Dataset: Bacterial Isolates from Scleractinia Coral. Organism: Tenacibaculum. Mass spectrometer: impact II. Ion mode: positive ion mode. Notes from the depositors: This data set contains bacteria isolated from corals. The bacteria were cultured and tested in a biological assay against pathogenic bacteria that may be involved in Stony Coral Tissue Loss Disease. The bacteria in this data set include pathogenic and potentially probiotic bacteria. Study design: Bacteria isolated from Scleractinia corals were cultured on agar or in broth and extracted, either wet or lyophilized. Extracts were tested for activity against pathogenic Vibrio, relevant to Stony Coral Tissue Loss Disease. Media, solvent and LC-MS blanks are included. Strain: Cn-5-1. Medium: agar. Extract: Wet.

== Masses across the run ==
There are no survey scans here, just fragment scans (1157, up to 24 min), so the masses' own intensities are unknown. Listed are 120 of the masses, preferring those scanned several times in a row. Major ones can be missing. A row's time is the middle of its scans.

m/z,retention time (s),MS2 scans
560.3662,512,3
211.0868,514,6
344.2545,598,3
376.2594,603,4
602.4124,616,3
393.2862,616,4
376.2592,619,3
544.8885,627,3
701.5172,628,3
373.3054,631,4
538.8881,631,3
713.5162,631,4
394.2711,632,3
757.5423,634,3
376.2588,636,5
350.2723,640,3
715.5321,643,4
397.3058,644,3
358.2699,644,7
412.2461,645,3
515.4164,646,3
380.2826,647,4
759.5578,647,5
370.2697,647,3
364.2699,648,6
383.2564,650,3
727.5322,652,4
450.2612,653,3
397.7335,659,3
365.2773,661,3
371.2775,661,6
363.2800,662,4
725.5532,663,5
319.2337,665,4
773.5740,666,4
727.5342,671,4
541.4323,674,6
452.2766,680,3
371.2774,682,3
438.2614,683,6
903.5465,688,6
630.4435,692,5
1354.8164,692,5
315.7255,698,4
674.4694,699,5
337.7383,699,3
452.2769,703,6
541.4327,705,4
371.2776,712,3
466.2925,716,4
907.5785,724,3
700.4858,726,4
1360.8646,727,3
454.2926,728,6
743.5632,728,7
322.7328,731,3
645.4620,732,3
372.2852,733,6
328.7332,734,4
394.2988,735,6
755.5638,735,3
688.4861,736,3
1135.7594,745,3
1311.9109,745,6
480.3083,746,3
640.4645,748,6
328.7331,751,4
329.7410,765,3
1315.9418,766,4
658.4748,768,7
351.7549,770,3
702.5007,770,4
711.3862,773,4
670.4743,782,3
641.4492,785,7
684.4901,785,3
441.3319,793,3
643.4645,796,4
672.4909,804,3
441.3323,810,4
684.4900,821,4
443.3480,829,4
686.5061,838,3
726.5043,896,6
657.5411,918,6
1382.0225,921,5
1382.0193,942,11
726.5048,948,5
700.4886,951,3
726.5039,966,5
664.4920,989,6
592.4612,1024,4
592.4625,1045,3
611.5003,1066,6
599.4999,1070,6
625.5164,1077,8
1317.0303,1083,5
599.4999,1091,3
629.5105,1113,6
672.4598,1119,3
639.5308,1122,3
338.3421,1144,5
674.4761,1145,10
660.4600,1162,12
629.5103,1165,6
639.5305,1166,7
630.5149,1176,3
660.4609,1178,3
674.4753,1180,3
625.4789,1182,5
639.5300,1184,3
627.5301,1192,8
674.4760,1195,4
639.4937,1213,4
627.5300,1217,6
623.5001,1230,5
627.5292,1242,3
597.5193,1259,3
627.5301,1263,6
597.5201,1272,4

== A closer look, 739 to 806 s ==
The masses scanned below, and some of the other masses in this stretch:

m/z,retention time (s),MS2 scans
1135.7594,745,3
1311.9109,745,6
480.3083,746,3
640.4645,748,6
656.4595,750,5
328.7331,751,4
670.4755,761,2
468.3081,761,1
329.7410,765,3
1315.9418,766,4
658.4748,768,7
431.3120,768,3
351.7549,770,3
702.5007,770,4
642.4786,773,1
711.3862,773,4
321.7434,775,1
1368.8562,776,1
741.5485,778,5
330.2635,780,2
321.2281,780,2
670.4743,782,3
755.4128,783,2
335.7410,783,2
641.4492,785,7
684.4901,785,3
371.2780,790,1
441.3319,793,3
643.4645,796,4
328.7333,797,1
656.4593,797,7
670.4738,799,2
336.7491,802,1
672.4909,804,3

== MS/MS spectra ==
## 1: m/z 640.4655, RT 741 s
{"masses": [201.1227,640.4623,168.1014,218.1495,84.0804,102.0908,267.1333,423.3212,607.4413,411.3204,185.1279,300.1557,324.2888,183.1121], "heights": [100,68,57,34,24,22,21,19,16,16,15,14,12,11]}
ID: Likely formula C33H61N5O7 ([M+H]+, ion C33H62N5O7+).
Fragment ions:
84.0804 C5H10N+
102.0908 C5H12NO+
168.1014 C9H14NO2+
183.1121 C9H15N2O2+
185.1279 C9H17N2O2+
218.1495 C9H20N3O3+
267.1333 C13H19N2O4+
300.1557 C13H22N3O5+
324.2888 C20H38NO2+
411.3204 C23H43N2O4+
423.3212 C24H43N2O4+
640.4623 precursor

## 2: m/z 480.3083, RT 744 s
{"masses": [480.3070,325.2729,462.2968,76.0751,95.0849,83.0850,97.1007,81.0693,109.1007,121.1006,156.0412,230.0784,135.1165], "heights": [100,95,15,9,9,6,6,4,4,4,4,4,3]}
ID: The ion is C23H47NO7P+. Likely class: Glycerophospholipids.
Fragment ions:
76.0751 C3H10NO+
81.0693 C6H9+
83.0850 C6H11+
95.0849 C7H11+
97.1007 C7H13+
109.1007 C8H13+
121.1006 C9H13+
156.0412 C3H11NO4P+
325.2729 C20H37O3+
462.2968 C23H45NO6P+ loss of H2O
480.3070 precursor

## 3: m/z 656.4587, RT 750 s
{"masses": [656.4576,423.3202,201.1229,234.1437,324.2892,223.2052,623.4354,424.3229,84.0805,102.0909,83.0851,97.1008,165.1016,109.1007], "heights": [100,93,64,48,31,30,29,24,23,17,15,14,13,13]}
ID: Likely formula C33H61N5O8 ([M+H]+, ion C33H62N5O8+).
Fragment ions:
83.0851 C6H11+
84.0805 C5H10N+
97.1008 C7H13+
102.0909 C5H12NO+
109.1007 C8H13+
223.2052 C15H27O+
234.1437 C9H20N3O4+
324.2892 C20H38NO2+
656.4576 precursor
Chance of each structure for C33H61N5O8 [M+H]+:
CC(C)CCCCCCCCCC=CC(=O)N(O)CCCCCNC(=O)CCC(=O)N(O)CCCCCNC(=O)CCC(=O)NO (44%)
other (56%)

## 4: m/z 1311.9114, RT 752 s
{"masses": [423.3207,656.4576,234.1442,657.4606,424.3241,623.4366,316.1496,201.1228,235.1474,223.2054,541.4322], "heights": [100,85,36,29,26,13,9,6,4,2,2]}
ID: The ion is C66H123N10O16+.

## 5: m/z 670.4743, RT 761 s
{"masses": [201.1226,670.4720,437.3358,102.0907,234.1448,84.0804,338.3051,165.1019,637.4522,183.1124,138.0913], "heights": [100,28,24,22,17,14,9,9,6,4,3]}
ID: Likely formula C34H63N5O8 ([M+H]+, ion C34H64N5O8+). Likely class: Fatty Acyls.
Fragment ions:
84.0804 C5H10N+
102.0907 C5H12NO+
183.1124 C9H15N2O2+
234.1448 C9H20N3O4+
338.3051 C21H40NO2+
670.4720 precursor
Chance of each structure for C34H63N5O8 [M+H]+:
CCCCCCCCCCCCCC=CC(=O)N(O)CCCCCNC(=O)CCC(=O)N(O)CCCCCNC(=O)CCC(=O)NO (in silico) (16%)
CC(C)CCCCCCCCCCC=CC(=O)N(O)CCCCCNC(=O)CCC(=O)N(O)CCCCCNC(=O)CCC(=O)NO (in silico) (3%)
other (81%)

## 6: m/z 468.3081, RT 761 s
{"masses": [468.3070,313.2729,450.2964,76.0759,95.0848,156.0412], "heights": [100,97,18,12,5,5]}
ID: Precursor loses H2O to 450.2964. Candidate ion formulas, none certain: C22H47NO7P+ 0.77; C24H42N3O6+ 0.15. Top candidate: [M+H]+ of C22H46NO7P. Under C22H47NO7P+: assigned ions: 450.2964 C22H45NO6P+, 313.2729 C19H37O3+, 156.0412 C3H11NO4P+, 95.0848 C7H11+, 76.0759 C3H10NO+. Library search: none.

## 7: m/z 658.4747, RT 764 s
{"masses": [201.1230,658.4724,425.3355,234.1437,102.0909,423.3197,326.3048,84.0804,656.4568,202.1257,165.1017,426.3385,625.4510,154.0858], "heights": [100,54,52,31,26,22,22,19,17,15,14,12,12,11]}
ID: Tentatively Tenacibactin M, CC(C)CCCCCCCCCCCC(=O)N(O)CCCCCNC(=O)CCC(=O)N(O)CCCCCNC(=O)CCC(=O)NO or a related isomer (C33H63N5O8, [M+H]+). Likely class: Fatty Acyls.
Fragment ions:
84.0804 C5H10N+
102.0909 C5H12NO+
154.0858 C8H12NO2+
234.1437 C9H20N3O4+
326.3048 C20H40NO2+
658.4724 precursor
Chance of each structure for C33H63N5O8 [M+H]+:
Tenacibactin M, CC(C)CCCCCCCCCCCC(=O)N(O)CCCCCNC(=O)CCC(=O)N(O)CCCCCNC(=O)CCC(=O)NO (35%)
other (65%)

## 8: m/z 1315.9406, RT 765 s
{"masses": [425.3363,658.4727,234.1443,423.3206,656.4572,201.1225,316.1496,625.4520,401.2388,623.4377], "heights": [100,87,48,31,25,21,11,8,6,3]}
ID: Appears at about the same time as scan 7, and the two masses fit one molecule, C33H63N5O8, as [M+H]+ there and [2M+H]+ here. The ion is then C66H127N10O16+.
Fragment ions:
234.1443 C9H20N3O4+

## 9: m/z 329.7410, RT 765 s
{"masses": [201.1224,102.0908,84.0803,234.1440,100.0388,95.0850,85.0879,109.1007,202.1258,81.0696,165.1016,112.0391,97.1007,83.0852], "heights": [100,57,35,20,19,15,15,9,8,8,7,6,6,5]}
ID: Small ions: 112.0391 C5H6NO2+, 109.1007 C8H13+, 100.0388 C4H6NO2+, 97.1007 C7H13+, 95.0850 C7H11+, 84.0803 C5H10N+, 83.0852 C6H11+, 81.0696 C6H9+. Possible markers: 84.0803 (lysine or pipecolate immonium). No formula scored well. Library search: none.

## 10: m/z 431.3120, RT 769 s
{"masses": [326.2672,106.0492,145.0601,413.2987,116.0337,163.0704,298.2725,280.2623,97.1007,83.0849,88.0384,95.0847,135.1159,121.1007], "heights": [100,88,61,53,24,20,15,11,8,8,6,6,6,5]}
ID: Likely formula C22H42N2O6 ([M+H]+, ion C22H43N2O6+). Likely class: Carboxylic acids and derivatives.
Fragment ions:
83.0849 C6H11+
88.0384 C3H6NO2+
95.0847 C7H11+
97.1007 C7H13+
106.0492 C3H8NO3+
116.0337 C4H6NO3+
121.1007 C9H13+
135.1159 C10H15+
145.0601 C5H9N2O3+
163.0704 C5H11N2O4+
280.2623 C18H34NO+
298.2725 C18H36NO2+
326.2672 C19H36NO3+
413.2987 C22H41N2O5+ loss of H2O

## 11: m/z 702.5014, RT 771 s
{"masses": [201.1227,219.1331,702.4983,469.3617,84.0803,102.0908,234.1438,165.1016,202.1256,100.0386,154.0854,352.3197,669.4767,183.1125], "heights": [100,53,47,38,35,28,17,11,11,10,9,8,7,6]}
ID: Likely formula C35H67N5O9 ([M+H]+, ion C35H68N5O9+). Likely class: Fatty Acyls.
Fragment ions:
84.0803 C5H10N+
100.0386 C4H6NO2+
102.0908 C5H12NO+
154.0854 C8H12NO2+
183.1125 C9H15N2O2+
219.1331 C9H19N2O4+
234.1438 C9H20N3O4+
352.3197 C22H42NO2+
702.4983 precursor

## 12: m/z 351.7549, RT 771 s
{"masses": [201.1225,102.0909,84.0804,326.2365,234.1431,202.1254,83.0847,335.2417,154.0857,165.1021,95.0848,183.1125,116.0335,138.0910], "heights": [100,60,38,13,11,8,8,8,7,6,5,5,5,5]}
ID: Small ions: 95.0848 C7H11+, 84.0804 C5H10N+, 83.0847 C6H11+. Possible markers: 84.0804 (lysine or pipecolate immonium). No formula scored well. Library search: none.

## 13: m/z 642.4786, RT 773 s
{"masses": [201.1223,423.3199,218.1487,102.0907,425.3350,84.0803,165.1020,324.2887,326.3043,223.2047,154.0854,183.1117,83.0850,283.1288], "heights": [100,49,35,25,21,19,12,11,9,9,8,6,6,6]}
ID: Small ions: 84.0803 C5H10N+, 83.0850 C6H11+. Possible markers: 84.0803 (lysine or pipecolate immonium). No formula scored well. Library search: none.

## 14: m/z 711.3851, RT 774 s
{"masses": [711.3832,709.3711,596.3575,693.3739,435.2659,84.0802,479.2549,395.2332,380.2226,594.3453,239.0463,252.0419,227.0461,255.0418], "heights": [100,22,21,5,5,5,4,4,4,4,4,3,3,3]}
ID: Precursor loses H2O to 693.3739. Small ions: 84.0802 C5H10N+. Possible markers: 84.0802 (lysine or pipecolate immonium). No formula scored well. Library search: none.

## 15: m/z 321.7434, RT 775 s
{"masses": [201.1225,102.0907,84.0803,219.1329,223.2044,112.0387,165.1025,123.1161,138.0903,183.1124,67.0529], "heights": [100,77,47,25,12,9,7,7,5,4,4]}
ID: Small ions: 112.0387 C5H6NO2+, 84.0803 C5H10N+. Possible markers: 84.0803 (lysine or pipecolate immonium). No formula scored well. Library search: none.

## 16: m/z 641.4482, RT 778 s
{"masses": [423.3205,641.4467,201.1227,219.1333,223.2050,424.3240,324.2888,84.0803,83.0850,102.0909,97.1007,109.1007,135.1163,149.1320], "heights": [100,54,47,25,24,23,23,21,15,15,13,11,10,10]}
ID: Likely formula C33H60N4O8 ([M+H]+, ion C33H61N4O8+).
Fragment ions:
83.0850 C6H11+
84.0803 C5H10N+
97.1007 C7H13+
102.0909 C5H12NO+
109.1007 C8H13+
135.1163 C10H15+
149.1320 C11H17+
219.1333 C9H19N2O4+
223.2050 C15H27O+
324.2888 C20H38NO2+
423.3205 C24H43N2O4+
641.4467 precursor
Chance of each structure for C33H60N4O8 [M+H]+:
CC(C)CCCCCCCCCC=CC(=O)N(O)CCCCCNC(=O)CCC(=O)N(O)CCCCCNC(=O)CCC(=O)O (in silico) (12%)
other (88%)

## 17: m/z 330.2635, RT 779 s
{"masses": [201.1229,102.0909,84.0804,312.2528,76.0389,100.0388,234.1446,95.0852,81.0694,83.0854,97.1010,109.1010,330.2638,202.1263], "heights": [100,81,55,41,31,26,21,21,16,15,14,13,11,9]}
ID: Likely formula C18H35NO4 ([M+H]+, ion C18H36NO4+).
Fragment ions:
76.0389 C2H6NO2+
81.0694 C6H9+
83.0854 C6H11+
84.0804 C5H10N+
95.0852 C7H11+
97.1010 C7H13+
100.0388 C4H6NO2+
102.0909 C5H12NO+
109.1010 C8H13+
312.2528 C18H34NO3+ loss of H2O
330.2638 precursor

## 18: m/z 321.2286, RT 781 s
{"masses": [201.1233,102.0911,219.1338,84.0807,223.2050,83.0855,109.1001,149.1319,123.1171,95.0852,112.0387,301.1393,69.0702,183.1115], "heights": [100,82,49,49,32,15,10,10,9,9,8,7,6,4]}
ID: Small ions: 149.1319 C11H17+, 123.1171 C9H15+, 112.0387 C5H6NO2+, 95.0852 C7H11+, 84.0807 C5H10N+, 83.0855 C6H11+, 69.0702 C5H9+. Possible markers: 84.0807 (lysine or pipecolate immonium). No formula scored well. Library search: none.

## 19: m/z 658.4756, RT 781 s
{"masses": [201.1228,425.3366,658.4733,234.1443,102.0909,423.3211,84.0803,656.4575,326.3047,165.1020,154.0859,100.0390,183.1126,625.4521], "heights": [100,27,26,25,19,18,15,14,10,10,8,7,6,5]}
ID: Tentatively Tenacibactin M, CC(C)CCCCCCCCCCCC(=O)N(O)CCCCCNC(=O)CCC(=O)N(O)CCCCCNC(=O)CCC(=O)NO or a related isomer (C33H63N5O8, [M+H]+). Likely class: Fatty Acyls.
Fragment ions:
84.0803 C5H10N+
100.0390 C4H6NO2+
102.0909 C5H12NO+
154.0859 C8H12NO2+
183.1126 C9H15N2O2+
234.1443 C9H20N3O4+
326.3047 C20H40NO2+
423.3211 C24H43N2O4+
425.3366 C24H45N2O4+
658.4733 precursor
Chance of each structure for C33H63N5O8 [M+H]+:
Tenacibactin M, CC(C)CCCCCCCCCCCC(=O)N(O)CCCCCNC(=O)CCC(=O)N(O)CCCCCNC(=O)CCC(=O)NO (35%)
other (65%)

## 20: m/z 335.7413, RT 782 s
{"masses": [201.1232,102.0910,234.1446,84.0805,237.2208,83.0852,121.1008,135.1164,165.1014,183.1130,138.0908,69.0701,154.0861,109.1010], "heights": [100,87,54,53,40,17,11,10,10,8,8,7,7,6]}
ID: Small ions: 135.1164 C10H15+, 121.1008 C9H13+, 109.1010 C8H13+, 84.0805 C5H10N+, 83.0852 C6H11+, 69.0701 C5H9+. Possible markers: 84.0805 (lysine or pipecolate immonium). No formula scored well. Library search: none.

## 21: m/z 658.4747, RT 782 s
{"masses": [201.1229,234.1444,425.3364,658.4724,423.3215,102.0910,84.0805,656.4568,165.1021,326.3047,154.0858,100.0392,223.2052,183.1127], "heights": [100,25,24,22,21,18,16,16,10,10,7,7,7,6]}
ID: Tentatively Tenacibactin M, CC(C)CCCCCCCCCCCC(=O)N(O)CCCCCNC(=O)CCC(=O)N(O)CCCCCNC(=O)CCC(=O)NO or a related isomer (C33H63N5O8, [M+H]+). Likely class: Fatty Acyls.
Fragment ions:
84.0805 C5H10N+
100.0392 C4H6NO2+
102.0910 C5H12NO+
154.0858 C8H12NO2+
183.1127 C9H15N2O2+
223.2052 C15H27O+
234.1444 C9H20N3O4+
326.3047 C20H40NO2+
423.3215 C24H43N2O4+
425.3364 C24H45N2O4+
658.4724 precursor
Chance of each structure for C33H63N5O8 [M+H]+:
Tenacibactin M, CC(C)CCCCCCCCCCCC(=O)N(O)CCCCCNC(=O)CCC(=O)N(O)CCCCCNC(=O)CCC(=O)NO (35%)
other (65%)

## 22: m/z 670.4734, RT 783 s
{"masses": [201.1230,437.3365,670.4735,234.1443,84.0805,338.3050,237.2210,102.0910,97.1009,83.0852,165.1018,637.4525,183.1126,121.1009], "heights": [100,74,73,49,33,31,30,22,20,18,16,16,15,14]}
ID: Likely formula C34H63N5O8 ([M+H]+, ion C34H64N5O8+). Likely class: Fatty Acyls.
Fragment ions:
83.0852 C6H11+
84.0805 C5H10N+
97.1009 C7H13+
102.0910 C5H12NO+
121.1009 C9H13+
183.1126 C9H15N2O2+
234.1443 C9H20N3O4+
237.2210 C16H29O+
338.3050 C21H40NO2+
437.3365 C25H45N2O4+
670.4735 precursor
Chance of each structure for C34H63N5O8 [M+H]+:
CCCCCCCCCCCCCC=CC(=O)N(O)CCCCCNC(=O)CCC(=O)N(O)CCCCCNC(=O)CCC(=O)NO (in silico) (16%)
CC(C)CCCCCCCCCCC=CC(=O)N(O)CCCCCNC(=O)CCC(=O)N(O)CCCCCNC(=O)CCC(=O)NO (in silico) (3%)
other (81%)

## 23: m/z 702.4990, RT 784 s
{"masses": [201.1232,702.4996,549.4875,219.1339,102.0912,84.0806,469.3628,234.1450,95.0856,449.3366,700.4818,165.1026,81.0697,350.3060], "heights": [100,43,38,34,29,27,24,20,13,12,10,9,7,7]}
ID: Likely formula C35H67N5O9 ([M+H]+, ion C35H68N5O9+). Likely class: Fatty Acyls.
Fragment ions:
81.0697 C6H9+
84.0806 C5H10N+
95.0856 C7H11+
102.0912 C5H12NO+
219.1339 C9H19N2O4+
234.1450 C9H20N3O4+
350.3060 C22H40NO2+
449.3366 C26H45N2O4+
469.3628 C26H49N2O5+
549.4875 C33H63N3O3+•
702.4996 precursor

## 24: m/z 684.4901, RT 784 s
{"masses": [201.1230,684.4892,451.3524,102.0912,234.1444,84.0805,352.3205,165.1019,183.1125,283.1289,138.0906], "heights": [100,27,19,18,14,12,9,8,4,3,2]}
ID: Likely formula C35H65N5O8 ([M+H]+, ion C35H66N5O8+).
Fragment ions:
84.0805 C5H10N+
102.0912 C5H12NO+
234.1444 C9H20N3O4+
352.3205 C22H42NO2+
451.3524 C26H47N2O4+
684.4892 precursor

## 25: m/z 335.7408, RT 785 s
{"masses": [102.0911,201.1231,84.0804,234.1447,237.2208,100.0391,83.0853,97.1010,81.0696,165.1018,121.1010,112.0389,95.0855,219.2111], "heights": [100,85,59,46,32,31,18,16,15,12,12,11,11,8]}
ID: Small ions: 121.1010 C9H13+, 112.0389 C5H6NO2+, 100.0391 C4H6NO2+, 97.1010 C7H13+, 95.0855 C7H11+, 84.0804 C5H10N+, 83.0853 C6H11+, 81.0696 C6H9+. Possible markers: 84.0804 (lysine or pipecolate immonium). No formula scored well. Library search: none.

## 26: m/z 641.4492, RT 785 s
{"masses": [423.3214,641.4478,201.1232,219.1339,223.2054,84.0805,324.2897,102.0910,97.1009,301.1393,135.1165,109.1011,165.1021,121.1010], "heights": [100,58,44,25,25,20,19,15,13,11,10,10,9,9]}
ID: Likely formula C33H60N4O8 ([M+H]+, ion C33H61N4O8+).
Fragment ions:
84.0805 C5H10N+
97.1009 C7H13+
102.0910 C5H12NO+
109.1011 C8H13+
121.1010 C9H13+
135.1165 C10H15+
219.1339 C9H19N2O4+
223.2054 C15H27O+
301.1393 C13H21N2O6+
324.2897 C20H38NO2+
423.3214 C24H43N2O4+
641.4478 precursor
Chance of each structure for C33H60N4O8 [M+H]+:
CC(C)CCCCCCCCCC=CC(=O)N(O)CCCCCNC(=O)CCC(=O)N(O)CCCCCNC(=O)CCC(=O)O (in silico) (12%)
other (88%)

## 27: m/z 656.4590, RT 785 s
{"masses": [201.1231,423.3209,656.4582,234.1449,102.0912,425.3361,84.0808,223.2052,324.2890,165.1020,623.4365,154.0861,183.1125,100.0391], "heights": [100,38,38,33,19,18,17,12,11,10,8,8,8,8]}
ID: Likely formula C33H61N5O8 ([M+H]+, ion C33H62N5O8+).
Fragment ions:
84.0808 C5H10N+
100.0391 C4H6NO2+
102.0912 C5H12NO+
154.0861 C8H12NO2+
183.1125 C9H15N2O2+
223.2052 C15H27O+
234.1449 C9H20N3O4+
324.2890 C20H38NO2+
423.3209 C24H43N2O4+
425.3361 C24H45N2O4+
656.4582 precursor
Chance of each structure for C33H61N5O8 [M+H]+:
CC(C)CCCCCCCCCC=CC(=O)N(O)CCCCCNC(=O)CCC(=O)N(O)CCCCCNC(=O)CCC(=O)NO (44%)
other (56%)

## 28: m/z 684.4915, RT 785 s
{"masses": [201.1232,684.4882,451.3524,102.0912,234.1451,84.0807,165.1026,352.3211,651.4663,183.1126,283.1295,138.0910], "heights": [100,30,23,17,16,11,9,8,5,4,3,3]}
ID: Likely formula C35H65N5O8 ([M+H]+, ion C35H66N5O8+).
Fragment ions:
84.0807 C5H10N+
102.0912 C5H12NO+
234.1451 C9H20N3O4+
352.3211 C22H42NO2+
451.3524 C26H47N2O4+
684.4882 precursor

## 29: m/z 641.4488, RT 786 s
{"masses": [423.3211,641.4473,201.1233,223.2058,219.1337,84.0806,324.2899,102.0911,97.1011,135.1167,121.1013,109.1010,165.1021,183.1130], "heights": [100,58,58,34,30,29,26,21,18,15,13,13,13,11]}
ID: Likely formula C33H60N4O8 ([M+H]+, ion C33H61N4O8+).
Fragment ions:
84.0806 C5H10N+
97.1011 C7H13+
102.0911 C5H12NO+
109.1010 C8H13+
121.1013 C9H13+
135.1167 C10H15+
183.1130 C9H15N2O2+
219.1337 C9H19N2O4+
223.2058 C15H27O+
324.2899 C20H38NO2+
423.3211 C24H43N2O4+
641.4473 precursor
Chance of each structure for C33H60N4O8 [M+H]+:
CC(C)CCCCCCCCCC=CC(=O)N(O)CCCCCNC(=O)CCC(=O)N(O)CCCCCNC(=O)CCC(=O)O (in silico) (12%)
other (88%)

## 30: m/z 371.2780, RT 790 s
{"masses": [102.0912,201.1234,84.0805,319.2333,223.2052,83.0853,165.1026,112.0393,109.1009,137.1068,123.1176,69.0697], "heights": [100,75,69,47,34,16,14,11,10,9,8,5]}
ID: Small ions: 137.1068 C8H13N2+, 123.1176 C9H15+, 112.0393 C5H6NO2+, 109.1009 C8H13+, 84.0805 C5H10N+, 83.0853 C6H11+. Possible markers: 84.0805 (lysine or pipecolate immonium). No formula scored well. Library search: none.

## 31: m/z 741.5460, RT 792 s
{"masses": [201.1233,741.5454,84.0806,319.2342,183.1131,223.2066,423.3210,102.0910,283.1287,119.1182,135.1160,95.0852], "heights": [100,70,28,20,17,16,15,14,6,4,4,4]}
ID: Tentative composition C41H74N4NaO6+. Another ion of the same compound would help confirm this.
Fragment ions:
84.0806 C5H10N+
102.0910 C5H12NO+
119.1182 C5H15N2O+
135.1160 C10H15+
183.1131 C9H15N2O2+
223.2066 C15H27O+
741.5454 precursor

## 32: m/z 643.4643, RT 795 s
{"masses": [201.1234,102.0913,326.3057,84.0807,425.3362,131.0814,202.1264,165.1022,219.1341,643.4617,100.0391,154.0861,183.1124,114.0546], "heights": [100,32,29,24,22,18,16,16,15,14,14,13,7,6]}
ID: Likely formula C33H62N4O8 ([M+H]+, ion C33H63N4O8+). Likely class: Fatty Acyls.
Fragment ions:
84.0807 C5H10N+
100.0391 C4H6NO2+
102.0913 C5H12NO+
114.0546 C5H8NO2+
131.0814 C5H11N2O2+
154.0861 C8H12NO2+
183.1124 C9H15N2O2+
219.1341 C9H19N2O4+
326.3057 C20H40NO2+
425.3362 C24H45N2O4+
643.4617 precursor
Chance of each structure for C33H62N4O8 [M+H]+:
CC(C)CCCCCCCCCCCC(=O)N(O)CCCCCNC(=O)CCC(=O)N(O)CCCCCNC(=O)CCC(=O)O (in silico) (16%)
other (84%)

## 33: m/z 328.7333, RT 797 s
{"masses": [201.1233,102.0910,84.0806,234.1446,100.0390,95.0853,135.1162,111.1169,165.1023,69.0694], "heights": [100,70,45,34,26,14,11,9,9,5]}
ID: Small ions: 111.1169 C8H15+, 100.0390 C4H6NO2+, 95.0853 C7H11+, 84.0806 C5H10N+, 69.0694 C5H9+. Possible markers: 84.0806 (lysine or pipecolate immonium). No formula scored well. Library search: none.

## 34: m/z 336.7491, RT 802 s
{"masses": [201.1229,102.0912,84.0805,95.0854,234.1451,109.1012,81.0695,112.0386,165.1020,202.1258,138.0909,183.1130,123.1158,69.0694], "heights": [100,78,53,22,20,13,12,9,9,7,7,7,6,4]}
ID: Small ions: 112.0386 C5H6NO2+, 109.1012 C8H13+, 95.0854 C7H11+, 84.0805 C5H10N+, 81.0695 C6H9+. Possible markers: 84.0805 (lysine or pipecolate immonium). No formula scored well. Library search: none.

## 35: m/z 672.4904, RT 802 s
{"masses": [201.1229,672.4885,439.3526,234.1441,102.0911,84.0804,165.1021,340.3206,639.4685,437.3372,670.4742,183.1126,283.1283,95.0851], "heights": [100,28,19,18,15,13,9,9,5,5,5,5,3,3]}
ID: Tentative composition C34H66N5O8+.
Fragment ions:
84.0804 C5H10N+
102.0911 C5H12NO+
183.1126 C9H15N2O2+
234.1441 C9H20N3O4+
340.3206 C21H42NO2+
437.3372 C25H45N2O4+
439.3526 C25H47N2O4+
672.4885 precursor

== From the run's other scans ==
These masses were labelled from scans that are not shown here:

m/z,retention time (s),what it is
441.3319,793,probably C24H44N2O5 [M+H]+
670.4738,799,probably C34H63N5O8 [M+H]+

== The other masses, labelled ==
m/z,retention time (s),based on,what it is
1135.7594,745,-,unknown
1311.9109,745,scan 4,probably C66H123N10O16+
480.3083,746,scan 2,C23H47NO7P+
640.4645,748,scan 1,probably C33H61N5O7 [M+H]+
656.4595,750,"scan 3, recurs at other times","probably C33H61N5O8 [M+H]+ (perhaps background, or a peak's tail)"
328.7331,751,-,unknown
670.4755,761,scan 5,probably C34H63N5O8 [M+H]+
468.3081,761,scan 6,unknown
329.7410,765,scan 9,unknown
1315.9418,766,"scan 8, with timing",probably [2M+H]+ of the molecule that gives 658.4748 (tentatively Tenacibactin M or an isomer)
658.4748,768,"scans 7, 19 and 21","tentatively Tenacibactin M or an isomer, C33H63N5O8 [M+H]+"
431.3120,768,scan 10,probably C22H42N2O6 [M+H]+
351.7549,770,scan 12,unknown
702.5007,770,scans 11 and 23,probably C35H67N5O9 [M+H]+
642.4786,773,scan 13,unknown
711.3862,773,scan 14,unknown
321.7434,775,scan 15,unknown
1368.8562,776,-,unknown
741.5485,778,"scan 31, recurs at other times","tentatively C41H74N4NaO6+ (perhaps background, or a peak's tail)"
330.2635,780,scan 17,probably C18H35NO4 [M+H]+
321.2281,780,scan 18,unknown
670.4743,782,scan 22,probably C34H63N5O8 [M+H]+
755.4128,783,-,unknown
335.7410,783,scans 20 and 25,unknown
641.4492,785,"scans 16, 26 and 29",probably C33H60N4O8 [M+H]+
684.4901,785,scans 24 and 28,probably C35H65N5O8 [M+H]+
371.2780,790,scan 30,unknown
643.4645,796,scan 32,probably C33H62N4O8 [M+H]+
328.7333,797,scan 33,unknown
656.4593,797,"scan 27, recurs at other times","probably C33H61N5O8 [M+H]+ (perhaps background, or a peak's tail)"
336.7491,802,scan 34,unknown
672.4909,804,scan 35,tentatively C34H66N5O8+

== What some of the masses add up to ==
- At 768 s, 2 masses probably come from one molecule, tentatively Tenacibactin M or an isomer (C33H63N5O8): 658.4748 [M+H]+ and 1315.9418 [2M+H]+.